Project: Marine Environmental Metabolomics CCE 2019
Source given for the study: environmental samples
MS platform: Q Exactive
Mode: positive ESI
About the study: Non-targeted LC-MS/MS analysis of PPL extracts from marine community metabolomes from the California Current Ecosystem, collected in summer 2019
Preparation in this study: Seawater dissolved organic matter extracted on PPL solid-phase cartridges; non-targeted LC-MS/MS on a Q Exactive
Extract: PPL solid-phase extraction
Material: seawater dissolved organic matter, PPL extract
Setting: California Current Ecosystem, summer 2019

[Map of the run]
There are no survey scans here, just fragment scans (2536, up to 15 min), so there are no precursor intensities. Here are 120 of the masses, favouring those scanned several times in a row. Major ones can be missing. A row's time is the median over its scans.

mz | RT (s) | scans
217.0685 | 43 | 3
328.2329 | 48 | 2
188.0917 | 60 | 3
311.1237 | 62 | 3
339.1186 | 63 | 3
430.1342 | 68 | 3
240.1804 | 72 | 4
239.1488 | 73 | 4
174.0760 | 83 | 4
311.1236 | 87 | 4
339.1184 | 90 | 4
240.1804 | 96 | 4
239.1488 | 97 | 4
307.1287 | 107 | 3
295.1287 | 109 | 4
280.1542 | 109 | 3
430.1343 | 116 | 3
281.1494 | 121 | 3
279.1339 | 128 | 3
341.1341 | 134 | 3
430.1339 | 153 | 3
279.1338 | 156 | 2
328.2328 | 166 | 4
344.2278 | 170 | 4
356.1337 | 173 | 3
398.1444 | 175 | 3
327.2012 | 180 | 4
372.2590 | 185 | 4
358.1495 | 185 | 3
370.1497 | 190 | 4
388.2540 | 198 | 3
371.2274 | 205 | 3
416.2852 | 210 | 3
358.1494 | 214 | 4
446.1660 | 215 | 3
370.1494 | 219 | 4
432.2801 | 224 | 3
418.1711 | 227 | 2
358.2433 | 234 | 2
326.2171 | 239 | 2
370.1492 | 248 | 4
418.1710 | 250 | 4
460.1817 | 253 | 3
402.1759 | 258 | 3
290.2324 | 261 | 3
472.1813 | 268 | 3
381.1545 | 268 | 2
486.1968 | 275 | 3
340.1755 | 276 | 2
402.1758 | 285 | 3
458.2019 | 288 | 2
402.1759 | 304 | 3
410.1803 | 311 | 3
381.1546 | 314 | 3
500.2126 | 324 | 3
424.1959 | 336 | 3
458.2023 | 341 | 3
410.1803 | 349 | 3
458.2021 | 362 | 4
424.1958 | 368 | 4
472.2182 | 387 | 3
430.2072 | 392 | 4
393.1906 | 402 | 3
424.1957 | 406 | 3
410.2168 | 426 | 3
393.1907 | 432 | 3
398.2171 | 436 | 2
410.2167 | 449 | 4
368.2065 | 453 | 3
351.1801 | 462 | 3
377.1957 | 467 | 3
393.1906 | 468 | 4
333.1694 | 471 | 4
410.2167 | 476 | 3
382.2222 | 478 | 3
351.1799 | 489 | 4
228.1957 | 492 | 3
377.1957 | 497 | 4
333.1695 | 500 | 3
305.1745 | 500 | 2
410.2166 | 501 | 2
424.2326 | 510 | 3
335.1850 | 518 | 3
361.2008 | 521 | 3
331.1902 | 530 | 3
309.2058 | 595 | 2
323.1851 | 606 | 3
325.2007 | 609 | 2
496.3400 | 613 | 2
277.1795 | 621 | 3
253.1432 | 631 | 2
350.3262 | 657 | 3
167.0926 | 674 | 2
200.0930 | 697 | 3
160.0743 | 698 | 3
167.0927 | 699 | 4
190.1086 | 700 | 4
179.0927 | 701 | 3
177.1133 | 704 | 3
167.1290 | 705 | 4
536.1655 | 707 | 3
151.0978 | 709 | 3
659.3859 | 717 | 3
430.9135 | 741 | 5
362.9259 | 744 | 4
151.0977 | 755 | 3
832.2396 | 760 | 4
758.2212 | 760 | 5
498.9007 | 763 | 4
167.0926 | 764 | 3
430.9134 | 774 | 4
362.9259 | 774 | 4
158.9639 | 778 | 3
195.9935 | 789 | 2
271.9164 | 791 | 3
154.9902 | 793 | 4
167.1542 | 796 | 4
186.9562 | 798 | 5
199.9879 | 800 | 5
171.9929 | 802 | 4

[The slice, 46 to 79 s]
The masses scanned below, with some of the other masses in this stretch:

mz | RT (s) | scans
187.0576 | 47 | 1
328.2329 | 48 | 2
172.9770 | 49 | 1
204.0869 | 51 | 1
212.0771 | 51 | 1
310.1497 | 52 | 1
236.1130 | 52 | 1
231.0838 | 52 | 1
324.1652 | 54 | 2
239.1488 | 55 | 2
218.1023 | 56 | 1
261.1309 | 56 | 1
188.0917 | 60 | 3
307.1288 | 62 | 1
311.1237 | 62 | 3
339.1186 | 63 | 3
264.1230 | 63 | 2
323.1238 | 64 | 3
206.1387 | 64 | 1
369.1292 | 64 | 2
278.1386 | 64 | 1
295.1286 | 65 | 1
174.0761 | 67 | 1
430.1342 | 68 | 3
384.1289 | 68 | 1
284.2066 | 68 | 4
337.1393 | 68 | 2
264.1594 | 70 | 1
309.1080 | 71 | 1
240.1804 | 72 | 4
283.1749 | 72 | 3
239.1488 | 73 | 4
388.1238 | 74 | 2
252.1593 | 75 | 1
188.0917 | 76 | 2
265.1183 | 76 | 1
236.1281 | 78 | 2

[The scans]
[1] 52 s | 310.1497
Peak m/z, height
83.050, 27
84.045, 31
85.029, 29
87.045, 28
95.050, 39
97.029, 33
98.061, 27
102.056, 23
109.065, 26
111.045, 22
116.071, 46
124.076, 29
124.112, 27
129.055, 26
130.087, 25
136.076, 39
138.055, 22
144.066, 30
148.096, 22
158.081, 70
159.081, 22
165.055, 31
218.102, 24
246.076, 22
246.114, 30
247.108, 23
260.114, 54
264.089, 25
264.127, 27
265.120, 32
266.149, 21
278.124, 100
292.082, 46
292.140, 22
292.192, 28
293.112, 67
Tentative composition C12H24NO8+. Estimated probability 0.72.
Annotated peaks:
83.050 = C5H7O+
84.045 = C4H6NO+
85.029 = C4H5O2+
87.045 = C4H7O2+
95.050 = C6H7O+
97.029 = C5H5O2+
98.061 = C5H8NO+
102.056 = C4H8NO2+
109.065 = C7H9O+
111.045 = C6H7O2+
116.071 = C5H10NO2+
124.076 = C7H10NO+
124.112 = C8H14N+
129.055 = C6H9O3+
130.087 = C6H12NO2+
136.076 = C8H10NO+
138.055 = C7H8NO2+
144.066 = C6H10NO3+
148.096 = C6H14NO3+
158.081 = C7H12NO3+
159.081 = C11H11O+
165.055 = C9H9O3+
260.114 = C11H18NO6+
278.124 = C11H20NO7+ (loss of CH4O)
292.140 = C12H22NO7+ (loss of H2O)

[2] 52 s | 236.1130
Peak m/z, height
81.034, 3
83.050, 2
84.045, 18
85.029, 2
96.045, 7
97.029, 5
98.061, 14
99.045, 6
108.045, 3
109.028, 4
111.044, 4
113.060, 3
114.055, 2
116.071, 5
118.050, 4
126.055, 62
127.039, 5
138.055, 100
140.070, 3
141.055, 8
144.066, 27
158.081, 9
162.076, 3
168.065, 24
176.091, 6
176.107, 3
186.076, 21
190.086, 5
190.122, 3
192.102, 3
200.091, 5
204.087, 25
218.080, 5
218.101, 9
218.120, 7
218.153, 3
Likely Methyl 2-acetamido-2-deoxy-glucopyranoside, COC1OC(CO)C(O)C(O)C1NC(C)=O or a close isomer (C9H17NO6, [M+H]+). Estimated probability 0.77. Likely class: Organooxygen compounds.
Annotated peaks:
84.045 = C4H6NO+
96.045 = C5H6NO+
97.029 = C5H5O2+
98.061 = C5H8NO+
99.045 = C5H7O2+
116.071 = C5H10NO2+
126.055 = C6H8NO2+
127.039 = C6H7O3+
138.055 = C7H8NO2+
141.055 = C7H9O3+
144.066 = C6H10NO3+ (loss of C3H8O3)
158.081 = C7H12NO3+ (loss of C2H6O3)
168.065 = C8H10NO3+
186.076 = C8H12NO4+
204.087 = C8H14NO5+ (loss of CH4O)

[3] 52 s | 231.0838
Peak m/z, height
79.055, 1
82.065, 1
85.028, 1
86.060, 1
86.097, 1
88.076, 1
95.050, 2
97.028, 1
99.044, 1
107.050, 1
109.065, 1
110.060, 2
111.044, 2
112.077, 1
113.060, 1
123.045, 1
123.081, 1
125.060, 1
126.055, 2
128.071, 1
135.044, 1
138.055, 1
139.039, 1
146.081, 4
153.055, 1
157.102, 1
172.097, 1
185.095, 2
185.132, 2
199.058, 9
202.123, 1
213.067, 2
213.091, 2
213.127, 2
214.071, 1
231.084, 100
Neutral losses: CH4O to 199.058. By mass alone: 157.102 C12H13+, 128.071 C6H10NO2+, 126.055 C6H8NO2+, 110.060 C6H8NO+, 107.050 C7H7O+, 95.050 C6H7O+, 88.076 C4H10NO+, 86.060 C4H8NO+, 82.065 C5H8N+.

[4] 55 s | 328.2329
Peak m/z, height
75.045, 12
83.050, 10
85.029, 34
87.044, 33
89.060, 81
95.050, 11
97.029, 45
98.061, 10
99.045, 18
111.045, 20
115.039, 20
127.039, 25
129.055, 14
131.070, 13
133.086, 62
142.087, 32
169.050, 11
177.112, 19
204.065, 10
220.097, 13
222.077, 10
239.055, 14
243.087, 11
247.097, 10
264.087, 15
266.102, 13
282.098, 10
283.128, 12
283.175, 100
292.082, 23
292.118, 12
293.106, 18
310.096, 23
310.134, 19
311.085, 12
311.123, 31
Neutral losses: C2H7N to 283.175. By mass alone: 127.039 C6H7O3+, 115.039 C5H7O3+, 111.045 C6H7O2+, 99.045 C5H7O2+, 98.061 C5H8NO+, 97.029 C5H5O2+, 95.050 C6H7O+, 89.060 C4H9O2+, 87.044 C4H7O2+, 85.029 C4H5O2+, 83.050 C5H7O+, 75.045 C3H7O2+. Often a marker: 89.060 (polyethylene glycol unit); isomers are possible.

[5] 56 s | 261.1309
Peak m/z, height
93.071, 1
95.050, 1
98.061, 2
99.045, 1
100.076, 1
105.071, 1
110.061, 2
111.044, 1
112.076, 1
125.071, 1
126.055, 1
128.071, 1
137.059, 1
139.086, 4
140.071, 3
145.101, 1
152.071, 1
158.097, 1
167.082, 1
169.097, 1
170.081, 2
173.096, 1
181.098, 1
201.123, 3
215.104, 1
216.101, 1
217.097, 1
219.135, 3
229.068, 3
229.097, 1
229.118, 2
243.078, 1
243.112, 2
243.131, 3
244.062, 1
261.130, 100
By mass alone: 169.097 C8H13N2O2+, 167.082 C8H11N2O2+, 152.071 C8H10NO2+, 140.071 C7H10NO2+, 128.071 C6H10NO2+, 126.055 C6H8NO2+, 125.071 C6H9N2O+, 112.076 C6H10NO+, 110.061 C6H8NO+, 100.076 C5H10NO+, 98.061 C5H8NO+, 95.050 C6H7O+.

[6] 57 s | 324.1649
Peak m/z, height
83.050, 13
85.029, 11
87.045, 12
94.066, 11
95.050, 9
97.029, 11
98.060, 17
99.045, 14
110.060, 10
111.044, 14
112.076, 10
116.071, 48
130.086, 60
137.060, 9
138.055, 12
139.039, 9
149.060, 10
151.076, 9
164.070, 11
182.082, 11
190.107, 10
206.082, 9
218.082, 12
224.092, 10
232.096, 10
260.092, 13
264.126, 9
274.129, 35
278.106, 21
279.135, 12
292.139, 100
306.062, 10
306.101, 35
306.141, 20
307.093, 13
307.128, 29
C13H26NO8+; most likely C13H25NO8 as [M+H]+. No structure assigned. Estimated probability 0.71.
Annotated peaks:
83.050 = C5H7O+
85.029 = C4H5O2+
87.045 = C4H7O2+
94.066 = C6H8N+
95.050 = C6H7O+
97.029 = C5H5O2+
98.060 = C5H8NO+
99.045 = C5H7O2+
110.060 = C6H8NO+
111.044 = C6H7O2+
112.076 = C6H10NO+
116.071 = C5H10NO2+
130.086 = C6H12NO2+
137.060 = C8H9O2+
138.055 = C7H8NO2+
139.039 = C7H7O3+
149.060 = C9H9O2+
151.076 = C9H11O2+
190.107 = C8H16NO4+
206.082 = C11H12NO3+
224.092 = C11H14NO4+
274.129 = C12H20NO6+
292.139 = C12H22NO7+ (loss of CH4O)

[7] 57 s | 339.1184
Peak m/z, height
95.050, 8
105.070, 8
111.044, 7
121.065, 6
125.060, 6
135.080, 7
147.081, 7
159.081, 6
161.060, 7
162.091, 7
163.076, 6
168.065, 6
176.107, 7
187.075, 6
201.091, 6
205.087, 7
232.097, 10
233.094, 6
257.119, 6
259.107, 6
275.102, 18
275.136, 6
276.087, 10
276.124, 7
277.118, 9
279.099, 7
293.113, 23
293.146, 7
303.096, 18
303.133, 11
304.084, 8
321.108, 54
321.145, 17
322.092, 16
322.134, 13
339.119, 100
Tentative composition C15H19N2O7+. Estimated probability 0.53.
Annotated peaks:
95.050 = C6H7O+
105.070 = C8H9+
111.044 = C6H7O2+
121.065 = C8H9O+
125.060 = C7H9O2+
135.080 = C9H11O+
147.081 = C10H11O+
159.081 = C11H11O+
161.060 = C10H9O2+
162.091 = C10H12NO+
163.076 = C10H11O2+
168.065 = C8H10NO3+
176.107 = C11H14NO+
187.075 = C12H11O2+
201.091 = C13H13O2+
205.087 = C12H13O3+
232.097 = C13H14NO3+
276.087 = C14H14NO5+ (loss of CH5NO2)
277.118 = C14H17N2O4+ (loss of CH2O3)
279.099 = C13H15N2O5+ (loss of C2H4O2)
293.113 = C14H17N2O5+ (loss of CH2O2)
321.108 = C15H17N2O6+ (loss of H2O)
339.119 = C15H19N2O7+ (precursor)

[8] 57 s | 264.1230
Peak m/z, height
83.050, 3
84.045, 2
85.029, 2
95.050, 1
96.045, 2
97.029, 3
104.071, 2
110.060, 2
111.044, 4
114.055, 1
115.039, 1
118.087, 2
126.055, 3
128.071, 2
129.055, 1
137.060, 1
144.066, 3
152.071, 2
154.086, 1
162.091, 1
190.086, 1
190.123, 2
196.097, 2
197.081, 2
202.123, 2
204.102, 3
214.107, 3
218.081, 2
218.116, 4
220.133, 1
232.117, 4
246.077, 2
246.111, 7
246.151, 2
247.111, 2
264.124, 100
Tentative composition C14H18NO4+. Estimated probability 0.88.
Annotated peaks:
83.050 = C5H7O+
84.045 = C4H6NO+
85.029 = C4H5O2+
95.050 = C6H7O+
96.045 = C5H6NO+
97.029 = C5H5O2+
104.071 = C4H10NO2+
110.060 = C6H8NO+
111.044 = C6H7O2+
114.055 = C5H8NO2+
115.039 = C5H7O3+
118.087 = C5H12NO2+
126.055 = C6H8NO2+
128.071 = C6H10NO2+
129.055 = C6H9O3+
137.060 = C8H9O2+
144.066 = C6H10NO3+
152.071 = C8H10NO2+
154.086 = C8H12NO2+
162.091 = C10H12NO+
190.086 = C11H12NO2+ (loss of C3H6O2)
190.123 = C12H16NO+ (loss of C2H2O3)
196.097 = C10H14NO3+ (loss of C4H4O)
197.081 = C10H13O4+ (loss of C4H5N)
202.123 = C13H16NO+ (loss of CH2O3)
204.102 = C12H14NO2+ (loss of C2H4O2)
214.107 = C10H16NO4+ (loss of C4H2)
218.081 = C12H12NO3+ (loss of C2H6O)
264.124 = C14H18NO4+ (precursor)

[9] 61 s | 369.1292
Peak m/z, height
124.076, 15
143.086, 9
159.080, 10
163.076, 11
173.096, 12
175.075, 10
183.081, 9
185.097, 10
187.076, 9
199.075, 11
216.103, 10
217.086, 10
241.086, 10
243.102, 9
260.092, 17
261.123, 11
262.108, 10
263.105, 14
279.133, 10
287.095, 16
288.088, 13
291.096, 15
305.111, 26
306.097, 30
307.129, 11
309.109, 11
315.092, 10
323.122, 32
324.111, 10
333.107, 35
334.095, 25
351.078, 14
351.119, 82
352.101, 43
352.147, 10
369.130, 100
Ion formula C16H21N2O8+; adduct and structure open. This scan alone may not settle the call. Estimated probability 0.92.
Annotated peaks:
124.076 = C7H10NO+
143.086 = C11H11+
159.080 = C11H11O+
163.076 = C10H11O2+
173.096 = C12H13O+
175.075 = C11H11O2+
183.081 = C13H11O+
185.097 = C13H13O+
187.076 = C12H11O2+
199.075 = C13H11O2+
216.103 = C13H14NO2+
217.086 = C13H13O3+
241.086 = C15H13O3+
243.102 = C15H15O3+
260.092 = C14H14NO4+
262.108 = C14H16NO4+
288.088 = C15H14NO5+
291.096 = C11H17NO8+•
305.111 = C12H19NO8+•
306.097 = C15H16NO6+ (loss of CH5NO2)
307.129 = C15H19N2O5+ (loss of CH2O3)
309.109 = C14H17N2O6+ (loss of C2H4O2)
351.119 = C16H19N2O7+ (loss of H2O)
369.130 = C16H21N2O8+ (precursor)

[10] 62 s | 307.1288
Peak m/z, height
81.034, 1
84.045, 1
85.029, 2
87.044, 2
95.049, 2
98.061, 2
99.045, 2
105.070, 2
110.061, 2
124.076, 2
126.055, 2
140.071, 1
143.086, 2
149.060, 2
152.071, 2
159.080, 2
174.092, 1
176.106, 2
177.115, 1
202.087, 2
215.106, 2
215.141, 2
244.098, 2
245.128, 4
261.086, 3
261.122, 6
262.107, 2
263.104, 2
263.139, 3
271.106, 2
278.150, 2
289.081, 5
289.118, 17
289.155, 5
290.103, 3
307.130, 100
C15H19N2O5+; most likely C15H18N2O5 as [M+H]+. No structure assigned. Estimated probability 0.76.
Annotated peaks:
81.034 = C5H5O+
84.045 = C4H6NO+
85.029 = C4H5O2+
87.044 = C4H7O2+
95.049 = C6H7O+
98.061 = C5H8NO+
99.045 = C5H7O2+
105.070 = C8H9+
110.061 = C6H8NO+
124.076 = C7H10NO+
126.055 = C6H8NO2+
140.071 = C7H10NO2+
143.086 = C11H11+
149.060 = C9H9O2+
152.071 = C8H10NO2+
159.080 = C11H11O+
174.092 = C11H12NO+
176.106 = C11H14NO+
202.087 = C12H12NO2+
244.098 = C14H14NO3+ (loss of CH5NO2)
245.128 = C14H17N2O2+ (loss of CH2O3)
262.107 = C14H16NO4+ (loss of CH3NO)
263.104 = C13H15N2O4+ (loss of C2H4O)
263.139 = C14H19N2O3+ (loss of CO2)
289.118 = C15H17N2O4+ (loss of H2O)
290.103 = C15H16NO5+ (loss of NH3)
307.130 = C15H19N2O5+ (precursor)

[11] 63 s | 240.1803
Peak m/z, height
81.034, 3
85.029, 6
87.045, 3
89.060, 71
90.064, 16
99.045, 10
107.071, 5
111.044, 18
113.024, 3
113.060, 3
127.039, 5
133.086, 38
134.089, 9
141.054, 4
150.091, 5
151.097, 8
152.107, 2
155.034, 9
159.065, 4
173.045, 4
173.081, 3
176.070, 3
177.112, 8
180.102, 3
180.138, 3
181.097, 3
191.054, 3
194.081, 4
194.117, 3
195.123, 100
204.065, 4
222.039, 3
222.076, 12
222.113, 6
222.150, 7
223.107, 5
C10H26NO5+; most likely C10H22O5 as [M+NH4]+. No structure assigned. Estimated probability 0.89.
Annotated peaks:
85.029 = C4H5O2+
89.060 = C4H9O2+
99.045 = C5H7O2+
107.071 = C4H11O3+
111.044 = C6H7O2+
151.097 = C6H15O4+ (loss of C4H11NO)
177.112 = C8H17O4+
195.123 = C8H19O5+ (loss of C2H7N)

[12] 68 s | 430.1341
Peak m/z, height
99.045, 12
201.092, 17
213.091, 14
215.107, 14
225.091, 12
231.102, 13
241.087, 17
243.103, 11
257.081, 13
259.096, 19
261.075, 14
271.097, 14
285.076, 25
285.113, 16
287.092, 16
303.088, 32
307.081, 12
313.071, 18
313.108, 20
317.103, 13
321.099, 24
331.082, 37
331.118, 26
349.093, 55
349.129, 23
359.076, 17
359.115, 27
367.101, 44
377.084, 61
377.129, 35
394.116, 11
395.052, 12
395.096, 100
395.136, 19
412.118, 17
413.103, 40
C18H24NO11+; most likely C18H20O11 as [M+NH4]+. No structure assigned.

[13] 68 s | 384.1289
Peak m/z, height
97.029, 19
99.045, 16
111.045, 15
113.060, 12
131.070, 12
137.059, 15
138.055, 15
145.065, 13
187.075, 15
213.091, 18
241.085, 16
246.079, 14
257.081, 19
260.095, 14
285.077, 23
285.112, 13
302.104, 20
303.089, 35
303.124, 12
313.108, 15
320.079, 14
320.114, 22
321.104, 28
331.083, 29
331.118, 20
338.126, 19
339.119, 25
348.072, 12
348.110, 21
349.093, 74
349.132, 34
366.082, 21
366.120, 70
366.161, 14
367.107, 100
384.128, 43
Tentative composition C17H22NO9+.

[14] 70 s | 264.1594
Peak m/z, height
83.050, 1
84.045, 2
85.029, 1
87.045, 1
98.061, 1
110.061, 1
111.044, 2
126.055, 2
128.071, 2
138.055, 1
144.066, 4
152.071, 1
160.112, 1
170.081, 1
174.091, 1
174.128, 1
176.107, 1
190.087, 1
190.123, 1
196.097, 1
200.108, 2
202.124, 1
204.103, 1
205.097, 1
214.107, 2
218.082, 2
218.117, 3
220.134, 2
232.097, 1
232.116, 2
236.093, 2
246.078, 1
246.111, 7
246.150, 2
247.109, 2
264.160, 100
Tentative composition C15H22NO3+. Estimated probability 0.65.
Annotated peaks:
83.050 = C5H7O+
84.045 = C4H6NO+
85.029 = C4H5O2+
87.045 = C4H7O2+
98.061 = C5H8NO+
110.061 = C6H8NO+
111.044 = C6H7O2+
126.055 = C6H8NO2+
128.071 = C6H10NO2+
138.055 = C7H8NO2+
144.066 = C6H10NO3+
152.071 = C8H10NO2+
160.112 = C11H14N+
170.081 = C8H12NO3+ (loss of C7H10)
174.091 = C11H12NO+ (loss of C4H10O2)
174.128 = C12H16N+ (loss of C3H6O3)
176.107 = C11H14NO+ (loss of C4H8O2)
190.087 = C11H12NO2+ (loss of C4H10O)
190.123 = C12H16NO+ (loss of C3H6O2)
196.097 = C10H14NO3+ (loss of C5H8)
200.108 = C13H14NO+
202.124 = C13H16NO+ (loss of C2H6O2)
204.103 = C12H14NO2+ (loss of C3H8O)
220.134 = C13H18NO2+ (loss of C2H4O)
246.150 = C15H20NO2+ (loss of H2O)
264.160 = C15H22NO3+ (precursor)

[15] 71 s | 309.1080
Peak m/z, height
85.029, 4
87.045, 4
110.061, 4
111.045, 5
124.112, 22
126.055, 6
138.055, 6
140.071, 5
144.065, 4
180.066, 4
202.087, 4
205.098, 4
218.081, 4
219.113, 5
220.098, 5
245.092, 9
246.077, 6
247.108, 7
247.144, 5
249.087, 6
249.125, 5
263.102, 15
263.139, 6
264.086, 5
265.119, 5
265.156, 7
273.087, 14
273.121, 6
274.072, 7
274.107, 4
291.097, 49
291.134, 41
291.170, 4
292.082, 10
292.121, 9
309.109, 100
C14H17N2O6+; most likely C14H16N2O6 as [M+H]+. No structure assigned. Estimated probability 0.71.
Annotated peaks:
85.029 = C4H5O2+
87.045 = C4H7O2+
110.061 = C6H8NO+
111.045 = C6H7O2+
124.112 = C8H14N+
126.055 = C6H8NO2+
138.055 = C7H8NO2+
140.071 = C7H10NO2+
144.065 = C6H10NO3+
180.066 = C9H10NO3+
202.087 = C12H12NO2+
205.098 = C11H13N2O2+
218.081 = C12H12NO3+ (loss of C2H5NO3)
219.113 = C12H15N2O2+ (loss of C2H2O4)
220.098 = C12H14NO3+ (loss of C2H3NO3)
245.092 = C13H13N2O3+ (loss of CH2O2 + H2O)
246.077 = C13H12NO4+ (loss of CH5NO2)
247.108 = C13H15N2O3+ (loss of CH2O3)
249.087 = C12H13N2O4+ (loss of C2H4O2)
263.102 = C13H15N2O4+ (loss of CH2O2)
264.086 = C13H14NO5+ (loss of CH3NO)
265.119 = C13H17N2O4+ (loss of CO2)
273.087 = C14H13N2O4+ (loss of 2 H2O)
274.072 = C14H12NO5+ (loss of H2O + NH3)
291.097 = C14H15N2O5+ (loss of H2O)
292.082 = C14H14NO6+ (loss of NH3)
309.109 = C14H17N2O6+ (precursor)
Possible structures for C14H16N2O6 [M+H]+ (probability):
Indicaxanthin, O=C([O-])C1=CC(=CC=[N+]2CCCC2C(=O)O)CC(C(=O)O)N1 12%
other 88%

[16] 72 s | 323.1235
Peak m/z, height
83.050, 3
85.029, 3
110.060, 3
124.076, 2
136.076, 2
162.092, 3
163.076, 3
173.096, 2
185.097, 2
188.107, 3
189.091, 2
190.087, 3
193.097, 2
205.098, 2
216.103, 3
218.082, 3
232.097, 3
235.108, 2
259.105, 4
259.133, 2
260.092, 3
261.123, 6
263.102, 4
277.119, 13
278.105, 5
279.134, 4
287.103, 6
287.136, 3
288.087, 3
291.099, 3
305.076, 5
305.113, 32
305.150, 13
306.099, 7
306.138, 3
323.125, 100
Ion formula C15H19N2O6+; adduct and structure open.

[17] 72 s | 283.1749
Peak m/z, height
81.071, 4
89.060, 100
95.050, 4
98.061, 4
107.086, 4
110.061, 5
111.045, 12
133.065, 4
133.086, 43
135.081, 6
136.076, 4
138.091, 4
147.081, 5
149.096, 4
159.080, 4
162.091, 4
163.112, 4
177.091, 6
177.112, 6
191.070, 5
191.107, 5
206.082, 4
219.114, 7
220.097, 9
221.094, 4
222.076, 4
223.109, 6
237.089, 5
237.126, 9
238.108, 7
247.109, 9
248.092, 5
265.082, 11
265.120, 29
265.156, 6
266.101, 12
Candidate ion formulas, none certain: C12H27O7+, score 0.53. The first would be C12H26O7 as [M+H]+. Under C12H27O7+: assigned product ions: 177.112 C8H17O4+, 163.112 C11H15O+, 147.081 C10H11O+, 135.081 C9H11O+, 133.086 C6H13O3+, 111.045 C6H7O2+, 107.086 C8H11+, 95.050 C6H7O+, 89.060 C4H9O2+, 81.071 C6H9+.

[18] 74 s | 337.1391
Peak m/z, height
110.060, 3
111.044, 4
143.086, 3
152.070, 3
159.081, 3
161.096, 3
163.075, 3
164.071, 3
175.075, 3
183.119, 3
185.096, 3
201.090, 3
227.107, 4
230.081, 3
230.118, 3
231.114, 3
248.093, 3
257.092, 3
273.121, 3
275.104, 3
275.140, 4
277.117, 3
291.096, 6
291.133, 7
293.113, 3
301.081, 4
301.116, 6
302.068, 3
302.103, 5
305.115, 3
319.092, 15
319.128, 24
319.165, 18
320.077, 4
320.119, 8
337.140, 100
Tentative composition C16H21N2O6+.

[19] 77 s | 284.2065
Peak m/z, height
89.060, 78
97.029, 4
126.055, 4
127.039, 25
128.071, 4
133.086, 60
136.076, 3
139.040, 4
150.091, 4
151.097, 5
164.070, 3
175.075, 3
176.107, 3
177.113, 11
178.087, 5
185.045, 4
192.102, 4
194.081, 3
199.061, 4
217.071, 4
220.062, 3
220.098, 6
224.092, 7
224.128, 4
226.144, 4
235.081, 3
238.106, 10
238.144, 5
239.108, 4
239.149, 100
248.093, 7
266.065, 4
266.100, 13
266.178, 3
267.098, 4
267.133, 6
C12H30NO6+; most likely C12H26O6 as [M+NH4]+. No structure assigned. Estimated probability 0.88.
Annotated peaks:
89.060 = C4H9O2+
97.029 = C5H5O2+
127.039 = C6H7O3+
133.086 = C6H13O3+
150.091 = C9H12NO+
151.097 = C6H15O4+
239.149 = C10H23O6+ (loss of C2H7N)

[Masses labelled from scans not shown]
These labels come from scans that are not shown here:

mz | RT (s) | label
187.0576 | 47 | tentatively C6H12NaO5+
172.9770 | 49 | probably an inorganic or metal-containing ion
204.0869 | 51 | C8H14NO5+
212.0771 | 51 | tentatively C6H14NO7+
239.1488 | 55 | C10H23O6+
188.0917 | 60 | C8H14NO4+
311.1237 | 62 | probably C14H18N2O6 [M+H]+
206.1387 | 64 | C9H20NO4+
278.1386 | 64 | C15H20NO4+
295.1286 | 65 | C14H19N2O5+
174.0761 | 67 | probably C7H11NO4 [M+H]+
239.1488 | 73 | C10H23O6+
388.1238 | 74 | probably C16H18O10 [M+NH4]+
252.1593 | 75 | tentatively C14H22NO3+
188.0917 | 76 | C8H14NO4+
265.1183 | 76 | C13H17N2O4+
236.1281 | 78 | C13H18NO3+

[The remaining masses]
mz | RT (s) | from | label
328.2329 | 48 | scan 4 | not assigned
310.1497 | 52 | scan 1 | tentatively C12H24NO8+
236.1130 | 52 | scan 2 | likely Methyl 2-acetamido-2-deoxy-glucopyranoside or an isomer, C9H17NO6 [M+H]+
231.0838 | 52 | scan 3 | not assigned
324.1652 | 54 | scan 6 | probably C13H25NO8 [M+H]+
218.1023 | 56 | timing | probably [M+H-H2O]+ of the molecule that gives 236.1130 (likely Methyl 2-acetamido-2-deoxy-glucopyranoside or an isomer)
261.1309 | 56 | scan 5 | not assigned
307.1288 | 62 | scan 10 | probably C15H18N2O5 [M+H]+
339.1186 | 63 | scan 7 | tentatively C15H19N2O7+
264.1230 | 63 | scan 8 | tentatively C14H18NO4+
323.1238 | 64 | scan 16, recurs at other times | probably C15H19N2O6+ (perhaps background, or a peak's tail)
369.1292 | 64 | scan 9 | probably C16H21N2O8+
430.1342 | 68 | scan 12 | probably C18H20O11 [M+NH4]+
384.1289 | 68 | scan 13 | tentatively C17H22NO9+
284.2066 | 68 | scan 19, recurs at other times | probably C12H26O6 [M+NH4]+ (perhaps background, or a peak's tail)
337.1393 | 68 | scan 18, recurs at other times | tentatively C16H21N2O6+ (perhaps background, or a peak's tail)
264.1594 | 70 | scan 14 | tentatively C15H22NO3+
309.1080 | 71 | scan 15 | probably C14H16N2O6 [M+H]+
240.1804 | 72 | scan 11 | probably C10H22O5 [M+NH4]+
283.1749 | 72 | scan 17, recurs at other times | not assigned (perhaps background, or a peak's tail)

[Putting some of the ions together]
- At 52 s, 2 masses probably come from one molecule, likely Methyl 2-acetamido-2-deoxy-glucopyranoside or an isomer (C9H17NO6): 236.1130 [M+H]+ and 218.1023 [M+H-H2O]+.